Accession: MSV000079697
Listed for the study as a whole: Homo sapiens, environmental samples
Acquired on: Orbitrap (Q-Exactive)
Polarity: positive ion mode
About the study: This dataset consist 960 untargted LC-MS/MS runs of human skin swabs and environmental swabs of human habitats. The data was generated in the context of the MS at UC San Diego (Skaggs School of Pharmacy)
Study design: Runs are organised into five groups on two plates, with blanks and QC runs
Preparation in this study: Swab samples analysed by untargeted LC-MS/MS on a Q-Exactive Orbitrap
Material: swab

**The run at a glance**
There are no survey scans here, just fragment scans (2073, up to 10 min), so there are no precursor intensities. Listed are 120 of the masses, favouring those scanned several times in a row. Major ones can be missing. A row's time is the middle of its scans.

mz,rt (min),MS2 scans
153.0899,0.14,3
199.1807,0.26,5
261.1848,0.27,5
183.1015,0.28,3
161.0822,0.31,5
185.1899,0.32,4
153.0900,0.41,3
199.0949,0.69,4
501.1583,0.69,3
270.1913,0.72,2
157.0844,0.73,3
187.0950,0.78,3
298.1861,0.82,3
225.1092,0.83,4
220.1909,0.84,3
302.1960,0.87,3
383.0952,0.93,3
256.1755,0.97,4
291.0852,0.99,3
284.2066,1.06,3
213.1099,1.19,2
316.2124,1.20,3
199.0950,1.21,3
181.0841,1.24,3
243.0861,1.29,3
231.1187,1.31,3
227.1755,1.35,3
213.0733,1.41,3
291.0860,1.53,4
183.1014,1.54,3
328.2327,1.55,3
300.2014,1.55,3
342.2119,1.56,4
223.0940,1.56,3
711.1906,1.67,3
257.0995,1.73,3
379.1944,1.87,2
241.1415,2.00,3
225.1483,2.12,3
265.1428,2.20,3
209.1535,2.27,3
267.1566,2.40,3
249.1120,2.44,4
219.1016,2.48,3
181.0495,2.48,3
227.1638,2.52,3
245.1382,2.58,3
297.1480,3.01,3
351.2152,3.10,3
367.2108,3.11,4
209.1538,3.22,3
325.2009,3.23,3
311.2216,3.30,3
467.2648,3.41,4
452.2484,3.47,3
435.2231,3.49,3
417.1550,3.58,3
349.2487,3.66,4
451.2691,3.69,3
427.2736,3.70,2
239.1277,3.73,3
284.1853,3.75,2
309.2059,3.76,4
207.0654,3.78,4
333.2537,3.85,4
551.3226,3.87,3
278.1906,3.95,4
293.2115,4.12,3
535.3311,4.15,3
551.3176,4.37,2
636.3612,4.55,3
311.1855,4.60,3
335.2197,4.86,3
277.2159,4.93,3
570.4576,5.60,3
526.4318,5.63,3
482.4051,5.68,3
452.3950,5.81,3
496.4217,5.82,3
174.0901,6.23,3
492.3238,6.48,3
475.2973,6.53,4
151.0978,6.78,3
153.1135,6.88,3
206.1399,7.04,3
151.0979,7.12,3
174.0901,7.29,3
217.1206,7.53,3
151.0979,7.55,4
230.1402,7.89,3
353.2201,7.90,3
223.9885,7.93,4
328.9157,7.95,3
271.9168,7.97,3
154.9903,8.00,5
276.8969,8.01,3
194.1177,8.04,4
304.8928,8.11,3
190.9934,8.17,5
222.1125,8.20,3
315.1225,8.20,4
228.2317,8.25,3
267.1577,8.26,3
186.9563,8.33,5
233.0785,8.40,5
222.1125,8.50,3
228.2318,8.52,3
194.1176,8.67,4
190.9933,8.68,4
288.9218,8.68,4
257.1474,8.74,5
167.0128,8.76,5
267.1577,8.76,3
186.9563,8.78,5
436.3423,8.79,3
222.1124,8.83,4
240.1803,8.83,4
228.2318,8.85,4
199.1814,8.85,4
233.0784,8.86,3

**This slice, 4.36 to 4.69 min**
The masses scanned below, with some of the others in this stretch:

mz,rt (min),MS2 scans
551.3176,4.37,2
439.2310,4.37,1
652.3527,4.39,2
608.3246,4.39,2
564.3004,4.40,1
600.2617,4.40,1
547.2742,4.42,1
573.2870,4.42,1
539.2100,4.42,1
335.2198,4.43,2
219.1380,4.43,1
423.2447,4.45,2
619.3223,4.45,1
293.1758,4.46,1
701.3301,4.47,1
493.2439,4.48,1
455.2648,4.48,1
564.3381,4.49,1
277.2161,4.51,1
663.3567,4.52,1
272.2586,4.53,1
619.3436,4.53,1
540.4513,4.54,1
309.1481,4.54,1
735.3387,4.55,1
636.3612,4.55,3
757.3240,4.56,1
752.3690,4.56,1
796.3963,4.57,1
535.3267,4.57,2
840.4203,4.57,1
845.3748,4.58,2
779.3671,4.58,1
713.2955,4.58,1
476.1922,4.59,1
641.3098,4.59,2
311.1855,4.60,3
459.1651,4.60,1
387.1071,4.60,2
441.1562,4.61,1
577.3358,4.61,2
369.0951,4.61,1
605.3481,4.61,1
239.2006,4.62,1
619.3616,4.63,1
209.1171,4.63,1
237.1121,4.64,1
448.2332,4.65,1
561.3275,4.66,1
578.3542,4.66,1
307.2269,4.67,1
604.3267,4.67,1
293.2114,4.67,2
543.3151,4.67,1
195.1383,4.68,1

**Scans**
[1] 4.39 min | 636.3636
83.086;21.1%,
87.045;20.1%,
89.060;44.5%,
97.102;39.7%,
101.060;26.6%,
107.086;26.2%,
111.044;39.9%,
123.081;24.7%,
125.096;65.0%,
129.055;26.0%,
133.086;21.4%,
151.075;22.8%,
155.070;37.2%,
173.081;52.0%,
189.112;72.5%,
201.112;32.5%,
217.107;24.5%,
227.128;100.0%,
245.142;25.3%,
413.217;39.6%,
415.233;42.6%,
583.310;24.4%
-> Low-mass fragments fit 125.096 C8H13O+, 123.081 C8H11O+, 111.044 C6H7O2+, 107.086 C8H11+, 101.060 C5H9O2+, 97.102 C7H13+, 89.060 C4H9O2+, 87.045 C4H7O2+, 83.086 C6H11+. Commonly read as 89.060 (polyethylene glycol unit), though other structures fit. Formula candidates: C34H55NO8P+, score 0.10. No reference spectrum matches.

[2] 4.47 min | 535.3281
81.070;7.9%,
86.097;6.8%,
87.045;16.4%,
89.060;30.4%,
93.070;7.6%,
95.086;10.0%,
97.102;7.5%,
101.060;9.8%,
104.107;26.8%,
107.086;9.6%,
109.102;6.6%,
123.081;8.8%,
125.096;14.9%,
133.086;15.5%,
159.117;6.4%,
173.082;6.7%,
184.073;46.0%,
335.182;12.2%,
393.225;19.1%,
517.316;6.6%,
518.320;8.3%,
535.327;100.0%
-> Low-mass fragments fit 159.117 C12H15+, 125.096 C8H13O+, 123.081 C8H11O+, 109.102 C8H13+, 107.086 C8H11+, 104.107 C5H14NO+, 101.060 C5H9O2+, 97.102 C7H13+, 95.086 C7H11+, 93.070 C7H9+, 89.060 C4H9O2+, 87.045 C4H7O2+, 86.097 C5H12N+, 81.070 C6H9+. Commonly read as 104.107 (choline), 89.060 (polyethylene glycol unit), though other structures fit. Formula: undetermined. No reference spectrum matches.

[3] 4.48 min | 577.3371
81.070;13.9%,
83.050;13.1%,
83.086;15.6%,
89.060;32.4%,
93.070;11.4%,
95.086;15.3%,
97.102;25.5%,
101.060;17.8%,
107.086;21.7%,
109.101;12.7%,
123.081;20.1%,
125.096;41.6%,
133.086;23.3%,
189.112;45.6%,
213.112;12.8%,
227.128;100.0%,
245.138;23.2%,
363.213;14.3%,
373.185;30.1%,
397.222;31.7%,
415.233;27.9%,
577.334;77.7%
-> Formula candidates: C32H49O9+, score 0.79. Under C32H49O9+: assigned product ions: 415.233 C21H35O8+, 397.222 C21H33O7+, 373.185 C18H29O8+, 245.138 C12H21O5+, 227.128 C12H19O4+, 213.112 C11H17O4+, 189.112 C9H17O4+, 125.096 C8H13O+, 123.081 C8H11O+, 109.101 C8H13+, 107.086 C8H11+, 101.060 C5H9O2+, 97.102 C7H13+, 95.086 C7H11+, 93.070 C7H9+, 83.086 C6H11+, 83.050 C5H7O+, 81.070 C6H9+. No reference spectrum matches.

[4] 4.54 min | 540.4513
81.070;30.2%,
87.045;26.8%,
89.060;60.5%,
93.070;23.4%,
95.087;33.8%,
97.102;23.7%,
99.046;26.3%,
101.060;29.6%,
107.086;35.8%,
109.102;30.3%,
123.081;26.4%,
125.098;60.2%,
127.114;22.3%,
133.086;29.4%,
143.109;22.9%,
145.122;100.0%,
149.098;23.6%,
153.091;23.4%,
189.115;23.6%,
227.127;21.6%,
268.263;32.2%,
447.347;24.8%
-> Low-mass fragments fit 123.081 C8H11O+, 109.102 C8H13+, 107.086 C8H11+, 101.060 C5H9O2+, 97.102 C7H13+, 93.070 C7H9+, 89.060 C4H9O2+, 81.070 C6H9+. Commonly read as 89.060 (polyethylene glycol unit), though other structures fit. Formula: undetermined. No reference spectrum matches.

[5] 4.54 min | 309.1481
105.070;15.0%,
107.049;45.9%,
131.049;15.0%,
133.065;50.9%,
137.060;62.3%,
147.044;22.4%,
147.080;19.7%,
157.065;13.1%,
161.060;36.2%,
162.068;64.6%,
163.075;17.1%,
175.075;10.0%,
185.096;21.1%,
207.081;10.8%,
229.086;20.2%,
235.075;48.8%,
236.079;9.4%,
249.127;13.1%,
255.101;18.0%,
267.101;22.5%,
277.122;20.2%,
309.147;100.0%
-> Ion formula C20H21O3+; adduct and structure open.
Peaks:
- 105.070 C8H9+
- 107.049 C7H7O+
- 131.049 C9H7O+
- 133.065 C9H9O+
- 137.060 C8H9O2+
- 147.044 C9H7O2+
- 147.080 C10H11O+
- 157.065 C11H9O+
- 161.060 C10H9O2+
- 162.068 C10H10O2+•
- 163.075 C10H11O2+
- 175.075 C11H11O2+
- 185.096 C13H13O+
- 207.081 C15H11O+
- 229.086 C14H13O3+ (C6H8 lost)
- 235.075 C16H11O2+ (C4H10O lost)
- 249.127 C18H17O+ (C2H4O2 lost)
- 255.101 C16H15O3+ (C4H6 lost)
- 267.101 C17H15O3+ (C3H6 lost)
- 277.122 C19H17O2+ (CH4O lost)
- 309.147 C20H21O3+ precursor

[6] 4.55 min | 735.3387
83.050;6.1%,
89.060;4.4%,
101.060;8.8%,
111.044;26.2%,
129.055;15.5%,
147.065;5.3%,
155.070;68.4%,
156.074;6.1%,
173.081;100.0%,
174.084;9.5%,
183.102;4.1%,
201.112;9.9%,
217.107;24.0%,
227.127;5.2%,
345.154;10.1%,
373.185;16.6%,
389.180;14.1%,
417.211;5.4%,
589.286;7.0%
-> Best ion formula, uncertain: C34H55O17+. This ion alone may not settle the call.
Peaks:
- 83.050 C5H7O+
- 89.060 C4H9O2+
- 101.060 C5H9O2+
- 111.044 C6H7O2+
- 129.055 C6H9O3+
- 147.065 C6H11O4+
- 155.070 C8H11O3+
- 173.081 C8H13O4+
- 183.102 C10H15O3+
- 201.112 C10H17O4+
- 217.107 C10H17O5+
- 227.127 C12H19O4+
- 345.154 C16H25O8+
- 373.185 C18H29O8+
- 389.180 C18H29O9+
- 417.211 C20H33O9+
- 589.286 C28H45O13+

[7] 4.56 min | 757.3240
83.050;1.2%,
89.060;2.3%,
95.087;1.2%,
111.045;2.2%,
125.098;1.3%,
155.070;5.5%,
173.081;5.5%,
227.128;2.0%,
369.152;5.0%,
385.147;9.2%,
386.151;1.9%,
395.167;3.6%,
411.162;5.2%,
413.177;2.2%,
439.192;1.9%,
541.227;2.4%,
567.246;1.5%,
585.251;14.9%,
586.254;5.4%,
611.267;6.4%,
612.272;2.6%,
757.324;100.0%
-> Ion C34H54NaO17+, likely [M+Na]+ of C34H54O17; structure open. This ion alone may not settle the call.
Peaks:
- 89.060 C4H9O2+
- 111.045 C6H7O2+
- 155.070 C8H11O3+
- 173.081 C8H13O4+
- 227.128 C12H19O4+
- 369.152 C16H26NaO8+
- 385.147 C16H26NaO9+
- 395.167 C18H28NaO8+
- 411.162 C18H28NaO9+
- 439.192 C20H32NaO9+
- 567.246 C28H39O12+
- 585.251 C26H42NaO13+
- 611.267 C28H44NaO13+
- 757.324 C34H54NaO17+ precursor

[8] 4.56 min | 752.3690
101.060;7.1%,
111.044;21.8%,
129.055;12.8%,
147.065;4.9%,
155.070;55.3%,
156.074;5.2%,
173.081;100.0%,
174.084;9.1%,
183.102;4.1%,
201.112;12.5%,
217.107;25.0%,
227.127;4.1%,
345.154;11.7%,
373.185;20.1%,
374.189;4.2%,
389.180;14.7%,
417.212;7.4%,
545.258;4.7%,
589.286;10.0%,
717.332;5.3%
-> Elutes with scan 7, and together they fit one molecule, C34H54O17, as [M+Na]+ there and [M+NH4]+ here. The ion is then C34H58NO17+.
Peaks:
- 101.060 C5H9O2+
- 111.044 C6H7O2+
- 129.055 C6H9O3+
- 147.065 C6H11O4+
- 155.070 C8H11O3+
- 173.081 C8H13O4+
- 183.102 C10H15O3+
- 201.112 C10H17O4+
- 217.107 C10H17O5+
- 227.127 C12H19O4+
- 345.154 C16H25O8+
- 373.185 C18H29O8+
- 389.180 C18H29O9+
- 417.212 C20H33O9+
- 545.258 C26H41O12+
- 589.286 C28H45O13+
- 717.332 C34H53O16+ (H2O + NH3 lost)

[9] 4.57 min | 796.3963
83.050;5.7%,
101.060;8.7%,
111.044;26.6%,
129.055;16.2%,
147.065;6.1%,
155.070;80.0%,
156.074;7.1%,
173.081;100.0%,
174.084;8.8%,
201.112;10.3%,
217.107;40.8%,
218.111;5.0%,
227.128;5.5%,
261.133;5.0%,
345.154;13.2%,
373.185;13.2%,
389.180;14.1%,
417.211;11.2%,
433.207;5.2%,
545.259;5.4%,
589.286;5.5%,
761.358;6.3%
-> Best ion formula, uncertain: C36H62NO18+.
Peaks:
- 83.050 C5H7O+
- 101.060 C5H9O2+
- 111.044 C6H7O2+
- 129.055 C6H9O3+
- 147.065 C6H11O4+
- 155.070 C8H11O3+
- 173.081 C8H13O4+
- 201.112 C10H17O4+
- 217.107 C10H17O5+
- 227.128 C12H19O4+
- 261.133 C12H21O6+
- 345.154 C16H25O8+
- 373.185 C18H29O8+
- 389.180 C18H29O9+
- 417.211 C20H33O9+
- 433.207 C20H33O10+
- 545.259 C26H41O12+
- 589.286 C28H45O13+
- 761.358 C36H57O17+ (H2O + NH3 lost)
Candidates for C36H61NO18 [M+H]+, with the chance of each:
- O=C(O)CCCCC(=O)OCCOCCOCCOCCOCCOCCOCCOCCOCCOCCOCCOCCOc1ccc([N+](=O)[O-])cc1 0.11
- something else 0.89

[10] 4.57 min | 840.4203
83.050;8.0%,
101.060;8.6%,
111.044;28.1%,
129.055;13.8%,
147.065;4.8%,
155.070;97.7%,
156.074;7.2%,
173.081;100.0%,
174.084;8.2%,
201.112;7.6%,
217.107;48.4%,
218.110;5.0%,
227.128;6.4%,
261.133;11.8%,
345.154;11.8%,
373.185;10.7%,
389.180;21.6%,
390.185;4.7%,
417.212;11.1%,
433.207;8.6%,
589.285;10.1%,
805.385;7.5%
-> Low-mass fragments fit 129.055 C6H9O3+, 111.044 C6H7O2+, 101.060 C5H9O2+, 83.050 C5H7O+. Formula: undetermined. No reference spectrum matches.

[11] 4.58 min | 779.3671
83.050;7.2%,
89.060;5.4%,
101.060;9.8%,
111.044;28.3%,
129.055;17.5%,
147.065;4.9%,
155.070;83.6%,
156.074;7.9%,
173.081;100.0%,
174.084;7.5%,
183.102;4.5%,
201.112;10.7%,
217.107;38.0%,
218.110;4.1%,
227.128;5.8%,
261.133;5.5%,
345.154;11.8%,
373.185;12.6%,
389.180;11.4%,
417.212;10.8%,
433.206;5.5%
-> Low-mass fragments fit 129.055 C6H9O3+, 111.044 C6H7O2+, 101.060 C5H9O2+, 89.060 C4H9O2+, 83.050 C5H7O+. Formula: undetermined. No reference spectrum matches.

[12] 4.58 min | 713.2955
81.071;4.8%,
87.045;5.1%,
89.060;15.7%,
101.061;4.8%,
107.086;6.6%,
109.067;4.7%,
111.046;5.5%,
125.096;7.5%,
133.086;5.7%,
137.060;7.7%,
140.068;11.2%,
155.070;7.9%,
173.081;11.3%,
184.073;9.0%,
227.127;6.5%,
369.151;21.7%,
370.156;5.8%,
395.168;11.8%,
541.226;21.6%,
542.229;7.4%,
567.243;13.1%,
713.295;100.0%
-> Low-mass fragments fit 155.070 C8H11O3+, 125.096 C8H13O+, 107.086 C8H11+, 89.060 C4H9O2+. Commonly read as 89.060 (polyethylene glycol unit), though other structures fit. Formula: undetermined. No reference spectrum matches.

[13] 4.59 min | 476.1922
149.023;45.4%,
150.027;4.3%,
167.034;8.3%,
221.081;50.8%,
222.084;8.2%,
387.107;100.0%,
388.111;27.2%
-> Best ion formula, uncertain: C24H30NO9+.
Peaks:
- 149.023 C8H5O3+
- 167.034 C8H7O4+
- 221.081 C12H13O4+
- 387.107 C20H19O8+ (C4H11NO lost)
Candidates for C24H26O9 [M+NH4]+, with the chance of each:
- O=C(O)c1ccc(C(=O)OCCCCOC(=O)c2ccc(C(=O)OCCCCO)cc2)cc1 0.14
- CCCCOOC(=O)c1ccc(C(=O)OCCCCOC(=O)c2ccc(C(=O)O)cc2)cc1 0.04
- something else 0.82

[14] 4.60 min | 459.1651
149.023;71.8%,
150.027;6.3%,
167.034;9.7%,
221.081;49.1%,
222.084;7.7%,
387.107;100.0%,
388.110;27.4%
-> [M+H]+ of C24H26O9; a weak lead is O=C(O)c1ccc(C(=O)OCCCCOC(=O)c2ccc(C(=O)OCCCCO)cc2)cc1 or something close to it.
Peaks:
- 149.023 C8H5O3+
- 167.034 C8H7O4+
- 221.081 C12H13O4+
- 387.107 C20H19O8+ (C4H8O lost)
Candidates for C24H26O9 [M+H]+, with the chance of each:
- O=C(O)c1ccc(C(=O)OCCCCOC(=O)c2ccc(C(=O)OCCCCO)cc2)cc1 0.40
- CC(C)(CO)OC(=O)c1ccc(C(=O)OCC(C)(C)OC(=O)c2ccc(C(=O)O)cc2)cc1 0.05
- something else 0.55

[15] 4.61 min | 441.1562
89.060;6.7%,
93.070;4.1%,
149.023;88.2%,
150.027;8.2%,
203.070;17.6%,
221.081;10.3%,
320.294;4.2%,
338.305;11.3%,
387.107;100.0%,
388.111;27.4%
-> Elutes with scan 14, and together they fit one molecule, C24H26O9, as [M+H]+ there and [M+H-H2O]+ here. That would make the ion C24H25O8+.
Peaks:
- 89.060 C4H9O2+
- 93.070 C7H9+
- 149.023 C8H5O3+
- 203.070 C12H11O3+
- 221.081 C12H13O4+
- 387.107 C20H19O8+ (C4H6 lost)

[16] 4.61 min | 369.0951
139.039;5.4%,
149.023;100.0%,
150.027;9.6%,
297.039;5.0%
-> Formula candidates: C20H17O7+, score 0.19. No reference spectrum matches.

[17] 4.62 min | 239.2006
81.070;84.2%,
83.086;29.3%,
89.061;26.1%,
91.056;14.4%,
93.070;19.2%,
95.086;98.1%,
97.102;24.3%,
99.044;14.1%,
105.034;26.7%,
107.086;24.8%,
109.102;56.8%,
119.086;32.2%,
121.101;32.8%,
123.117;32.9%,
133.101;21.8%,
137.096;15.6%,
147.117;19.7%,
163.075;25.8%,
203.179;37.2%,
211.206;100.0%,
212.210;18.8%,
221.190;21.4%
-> Ion formula C15H27O2+; adduct and structure open.
Peaks:
- 81.070 C6H9+
- 83.086 C6H11+
- 93.070 C7H9+
- 95.086 C7H11+
- 97.102 C7H13+
- 99.044 C5H7O2+
- 107.086 C8H11+
- 109.102 C8H13+
- 119.086 C9H11+
- 121.101 C9H13+
- 123.117 C9H15+
- 137.096 C9H13O+
- 203.179 C15H23+ (2 H2O lost)
- 211.206 C14H27O+ (CO lost)
- 221.190 C15H25O+ (H2O lost)

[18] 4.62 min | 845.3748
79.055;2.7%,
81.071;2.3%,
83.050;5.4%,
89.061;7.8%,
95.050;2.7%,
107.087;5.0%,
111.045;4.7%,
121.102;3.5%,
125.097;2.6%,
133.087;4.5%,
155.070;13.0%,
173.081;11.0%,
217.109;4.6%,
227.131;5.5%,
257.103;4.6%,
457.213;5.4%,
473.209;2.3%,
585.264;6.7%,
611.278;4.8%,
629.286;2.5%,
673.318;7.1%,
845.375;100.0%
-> Low-mass fragments fit 121.102 C9H13+. Formula: undetermined. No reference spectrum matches.

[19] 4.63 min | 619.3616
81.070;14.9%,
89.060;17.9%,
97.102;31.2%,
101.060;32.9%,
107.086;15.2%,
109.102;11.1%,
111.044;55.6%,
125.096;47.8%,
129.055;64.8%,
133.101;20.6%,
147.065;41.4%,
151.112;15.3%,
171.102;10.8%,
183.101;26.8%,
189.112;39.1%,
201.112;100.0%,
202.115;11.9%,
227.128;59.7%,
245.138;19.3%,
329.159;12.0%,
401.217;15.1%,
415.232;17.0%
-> Low-mass fragments fit 129.055 C6H9O3+, 125.096 C8H13O+, 111.044 C6H7O2+, 109.102 C8H13+, 107.086 C8H11+, 101.060 C5H9O2+, 97.102 C7H13+, 89.060 C4H9O2+, 81.070 C6H9+. Commonly read as 89.060 (polyethylene glycol unit), though other structures fit. Formula: undetermined. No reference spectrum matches.

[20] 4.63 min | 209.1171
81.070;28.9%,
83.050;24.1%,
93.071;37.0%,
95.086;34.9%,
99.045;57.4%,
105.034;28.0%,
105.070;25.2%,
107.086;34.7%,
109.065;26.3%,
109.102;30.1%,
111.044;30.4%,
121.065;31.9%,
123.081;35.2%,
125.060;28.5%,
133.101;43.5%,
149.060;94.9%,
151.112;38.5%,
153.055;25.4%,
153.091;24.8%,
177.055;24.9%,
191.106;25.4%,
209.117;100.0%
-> Ion formula C12H17O3+; adduct and structure open.
Peaks:
- 81.070 C6H9+
- 83.050 C5H7O+
- 95.086 C7H11+
- 99.045 C5H7O2+
- 105.034 C7H5O+
- 105.070 C8H9+
- 107.086 C8H11+
- 109.065 C7H9O+
- 109.102 C8H13+
- 111.044 C6H7O2+ (C6H10O lost)
- 121.065 C8H9O+ (C4H8O2 lost)
- 123.081 C8H11O+ (C4H6O2 lost)
- 125.060 C7H9O2+ (C5H8O lost)
- 149.060 C9H9O2+ (C3H8O lost)
- 151.112 C10H15O+ (C2H2O2 lost)
- 153.055 C8H9O3+ (C4H8 lost)
- 153.091 C9H13O2+ (C3H4O lost)
- 191.106 C12H15O2+ (H2O lost)
- 209.117 C12H17O3+ precursor

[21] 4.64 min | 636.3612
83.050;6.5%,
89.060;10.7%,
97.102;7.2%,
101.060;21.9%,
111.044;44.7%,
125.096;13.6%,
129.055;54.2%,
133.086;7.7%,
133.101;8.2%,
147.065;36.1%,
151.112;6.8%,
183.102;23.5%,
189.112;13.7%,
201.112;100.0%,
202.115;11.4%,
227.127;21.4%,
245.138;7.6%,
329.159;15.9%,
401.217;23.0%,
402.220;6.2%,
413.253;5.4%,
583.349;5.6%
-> Best ion formula, uncertain: C30H54NO13+.
Peaks:
- 83.050 C5H7O+
- 89.060 C4H9O2+
- 97.102 C7H13+
- 101.060 C5H9O2+
- 111.044 C6H7O2+
- 125.096 C8H13O+
- 129.055 C6H9O3+
- 147.065 C6H11O4+
- 151.112 C10H15O+
- 183.102 C10H15O3+
- 189.112 C9H17O4+
- 201.112 C10H17O4+
- 227.127 C12H19O4+
- 245.138 C12H21O5+
- 329.159 C16H25O7+
- 401.217 C20H33O8+
- 413.253 C22H37O7+

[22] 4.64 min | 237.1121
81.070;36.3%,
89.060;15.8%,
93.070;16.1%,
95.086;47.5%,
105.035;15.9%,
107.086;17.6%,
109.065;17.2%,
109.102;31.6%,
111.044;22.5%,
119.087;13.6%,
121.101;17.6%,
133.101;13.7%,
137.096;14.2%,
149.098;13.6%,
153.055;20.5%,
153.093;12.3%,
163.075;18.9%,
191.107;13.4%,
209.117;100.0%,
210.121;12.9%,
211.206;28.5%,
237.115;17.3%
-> Ion C13H17O4+, likely [M+H]+ of C13H16O4; structure open.
Peaks:
- 81.070 C6H9+
- 89.060 C4H9O2+
- 93.070 C7H9+
- 95.086 C7H11+
- 107.086 C8H11+
- 109.065 C7H9O+
- 109.102 C8H13+
- 111.044 C6H7O2+
- 121.101 C9H13+
- 137.096 C9H13O+
- 153.055 C8H9O3+ (C5H8O lost)
- 163.075 C10H11O2+ (C3H6O2 lost)
- 191.107 C12H15O2+ (CH2O2 lost)
- 209.117 C12H17O3+ (CO lost)
- 237.115 C13H17O4+ precursor

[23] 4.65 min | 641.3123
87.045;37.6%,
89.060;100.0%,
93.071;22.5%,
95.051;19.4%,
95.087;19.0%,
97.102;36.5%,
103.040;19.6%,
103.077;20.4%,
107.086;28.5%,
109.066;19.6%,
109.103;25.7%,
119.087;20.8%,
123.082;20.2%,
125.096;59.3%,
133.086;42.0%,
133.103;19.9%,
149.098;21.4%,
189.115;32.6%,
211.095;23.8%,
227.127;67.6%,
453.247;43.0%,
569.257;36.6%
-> Best ion formula, uncertain: C30H50NaO13+. This ion alone may not settle the call.

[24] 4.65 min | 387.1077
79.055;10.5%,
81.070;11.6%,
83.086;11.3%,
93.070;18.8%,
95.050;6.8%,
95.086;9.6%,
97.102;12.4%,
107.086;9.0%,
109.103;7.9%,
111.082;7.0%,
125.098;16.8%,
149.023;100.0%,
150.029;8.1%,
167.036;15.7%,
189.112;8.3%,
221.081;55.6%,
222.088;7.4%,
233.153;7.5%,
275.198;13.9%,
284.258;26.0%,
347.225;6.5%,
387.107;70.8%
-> Formula candidates: C20H19O8+, score 0.89. Top candidate: [M+H]+ of C20H18O8. Under C20H19O8+: fragments: 221.081 C12H13O4+, 149.023 C8H5O3+, 107.086 C8H11+, 95.086 C7H11+, 95.050 C6H7O+, 93.070 C7H9+, 83.086 C6H11+, 81.070 C6H9+, 79.055 C6H7+. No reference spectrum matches.

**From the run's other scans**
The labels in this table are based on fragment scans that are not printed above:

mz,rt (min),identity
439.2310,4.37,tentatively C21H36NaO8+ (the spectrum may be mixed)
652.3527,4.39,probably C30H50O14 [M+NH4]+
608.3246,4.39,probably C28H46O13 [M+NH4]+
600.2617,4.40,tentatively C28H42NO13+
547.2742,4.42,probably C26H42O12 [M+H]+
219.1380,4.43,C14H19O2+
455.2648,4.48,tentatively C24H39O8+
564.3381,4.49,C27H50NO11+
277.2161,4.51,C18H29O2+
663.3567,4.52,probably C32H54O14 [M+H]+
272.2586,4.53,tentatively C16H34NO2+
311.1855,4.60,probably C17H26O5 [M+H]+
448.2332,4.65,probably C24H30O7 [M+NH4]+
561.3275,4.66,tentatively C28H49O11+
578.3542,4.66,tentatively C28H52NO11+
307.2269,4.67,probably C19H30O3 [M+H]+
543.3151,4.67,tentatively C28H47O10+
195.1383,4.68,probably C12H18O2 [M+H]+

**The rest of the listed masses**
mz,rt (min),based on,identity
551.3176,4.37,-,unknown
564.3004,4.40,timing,probably [M+NH4]+ of the molecule that gives 547.2742 (C26H42O12)
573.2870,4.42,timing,probably [M+H-H2O]+ of the molecule that gives 608.3246 (C28H46O13)
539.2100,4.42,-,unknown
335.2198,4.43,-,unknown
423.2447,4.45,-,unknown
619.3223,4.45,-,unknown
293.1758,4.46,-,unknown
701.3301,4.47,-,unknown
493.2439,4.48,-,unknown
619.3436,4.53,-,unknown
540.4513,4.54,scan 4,unknown
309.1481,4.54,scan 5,C20H21O3+
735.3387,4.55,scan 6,tentatively C34H55O17+
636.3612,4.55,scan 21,tentatively C30H54NO13+
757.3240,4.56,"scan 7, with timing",probably [M+Na]+ of the molecule that gives 752.3690 (C34H54O17)
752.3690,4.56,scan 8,probably C34H54O17 [M+NH4]+
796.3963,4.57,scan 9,tentatively C36H62NO18+
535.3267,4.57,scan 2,unknown
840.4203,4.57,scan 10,unknown
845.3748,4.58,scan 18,unknown
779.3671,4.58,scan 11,unknown
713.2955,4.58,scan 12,unknown
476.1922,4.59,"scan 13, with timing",probably [M+NH4]+ of the molecule that gives 459.1651 (C24H26O9)
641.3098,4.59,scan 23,tentatively C30H50NaO13+
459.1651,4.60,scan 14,"tentatively O=C(O)c1ccc(C(=O)OCCCCOC(=O)c2ccc(C(=O)OCCCCO)cc2)cc1 or an isomer, C24H26O9 [M+H]+"
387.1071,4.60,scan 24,unknown
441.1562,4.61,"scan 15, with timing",probably [M+H-H2O]+ of the molecule that gives 459.1651 (C24H26O9)
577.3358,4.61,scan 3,unknown
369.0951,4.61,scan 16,unknown
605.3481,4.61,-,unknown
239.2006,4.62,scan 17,C15H27O2+
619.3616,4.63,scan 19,unknown
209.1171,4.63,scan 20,C12H17O3+
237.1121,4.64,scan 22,probably C13H16O4 [M+H]+
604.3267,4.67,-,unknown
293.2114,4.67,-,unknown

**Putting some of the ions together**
- At 4.39 min, 2 masses probably come from one molecule, C28H46O13: 608.3246 [M+NH4]+ and 573.2870 [M+H-H2O]+.
- At 4.42 min, 2 masses probably come from one molecule, C26H42O12: 547.2742 [M+H]+ and 564.3004 [M+NH4]+.
- At 4.56 min, 2 masses probably come from one molecule, C34H54O17: 752.3690 [M+NH4]+ and 757.3240 [M+Na]+.
- At 4.60 min, 3 masses probably come from one molecule, tentatively O=C(O)c1ccc(C(=O)OCCCCOC(=O)c2ccc(C(=O)OCCCCO)cc2)cc1 or an isomer (C24H26O9): 459.1651 [M+H]+, 476.1922 [M+NH4]+ and 441.1562 [M+H-H2O]+.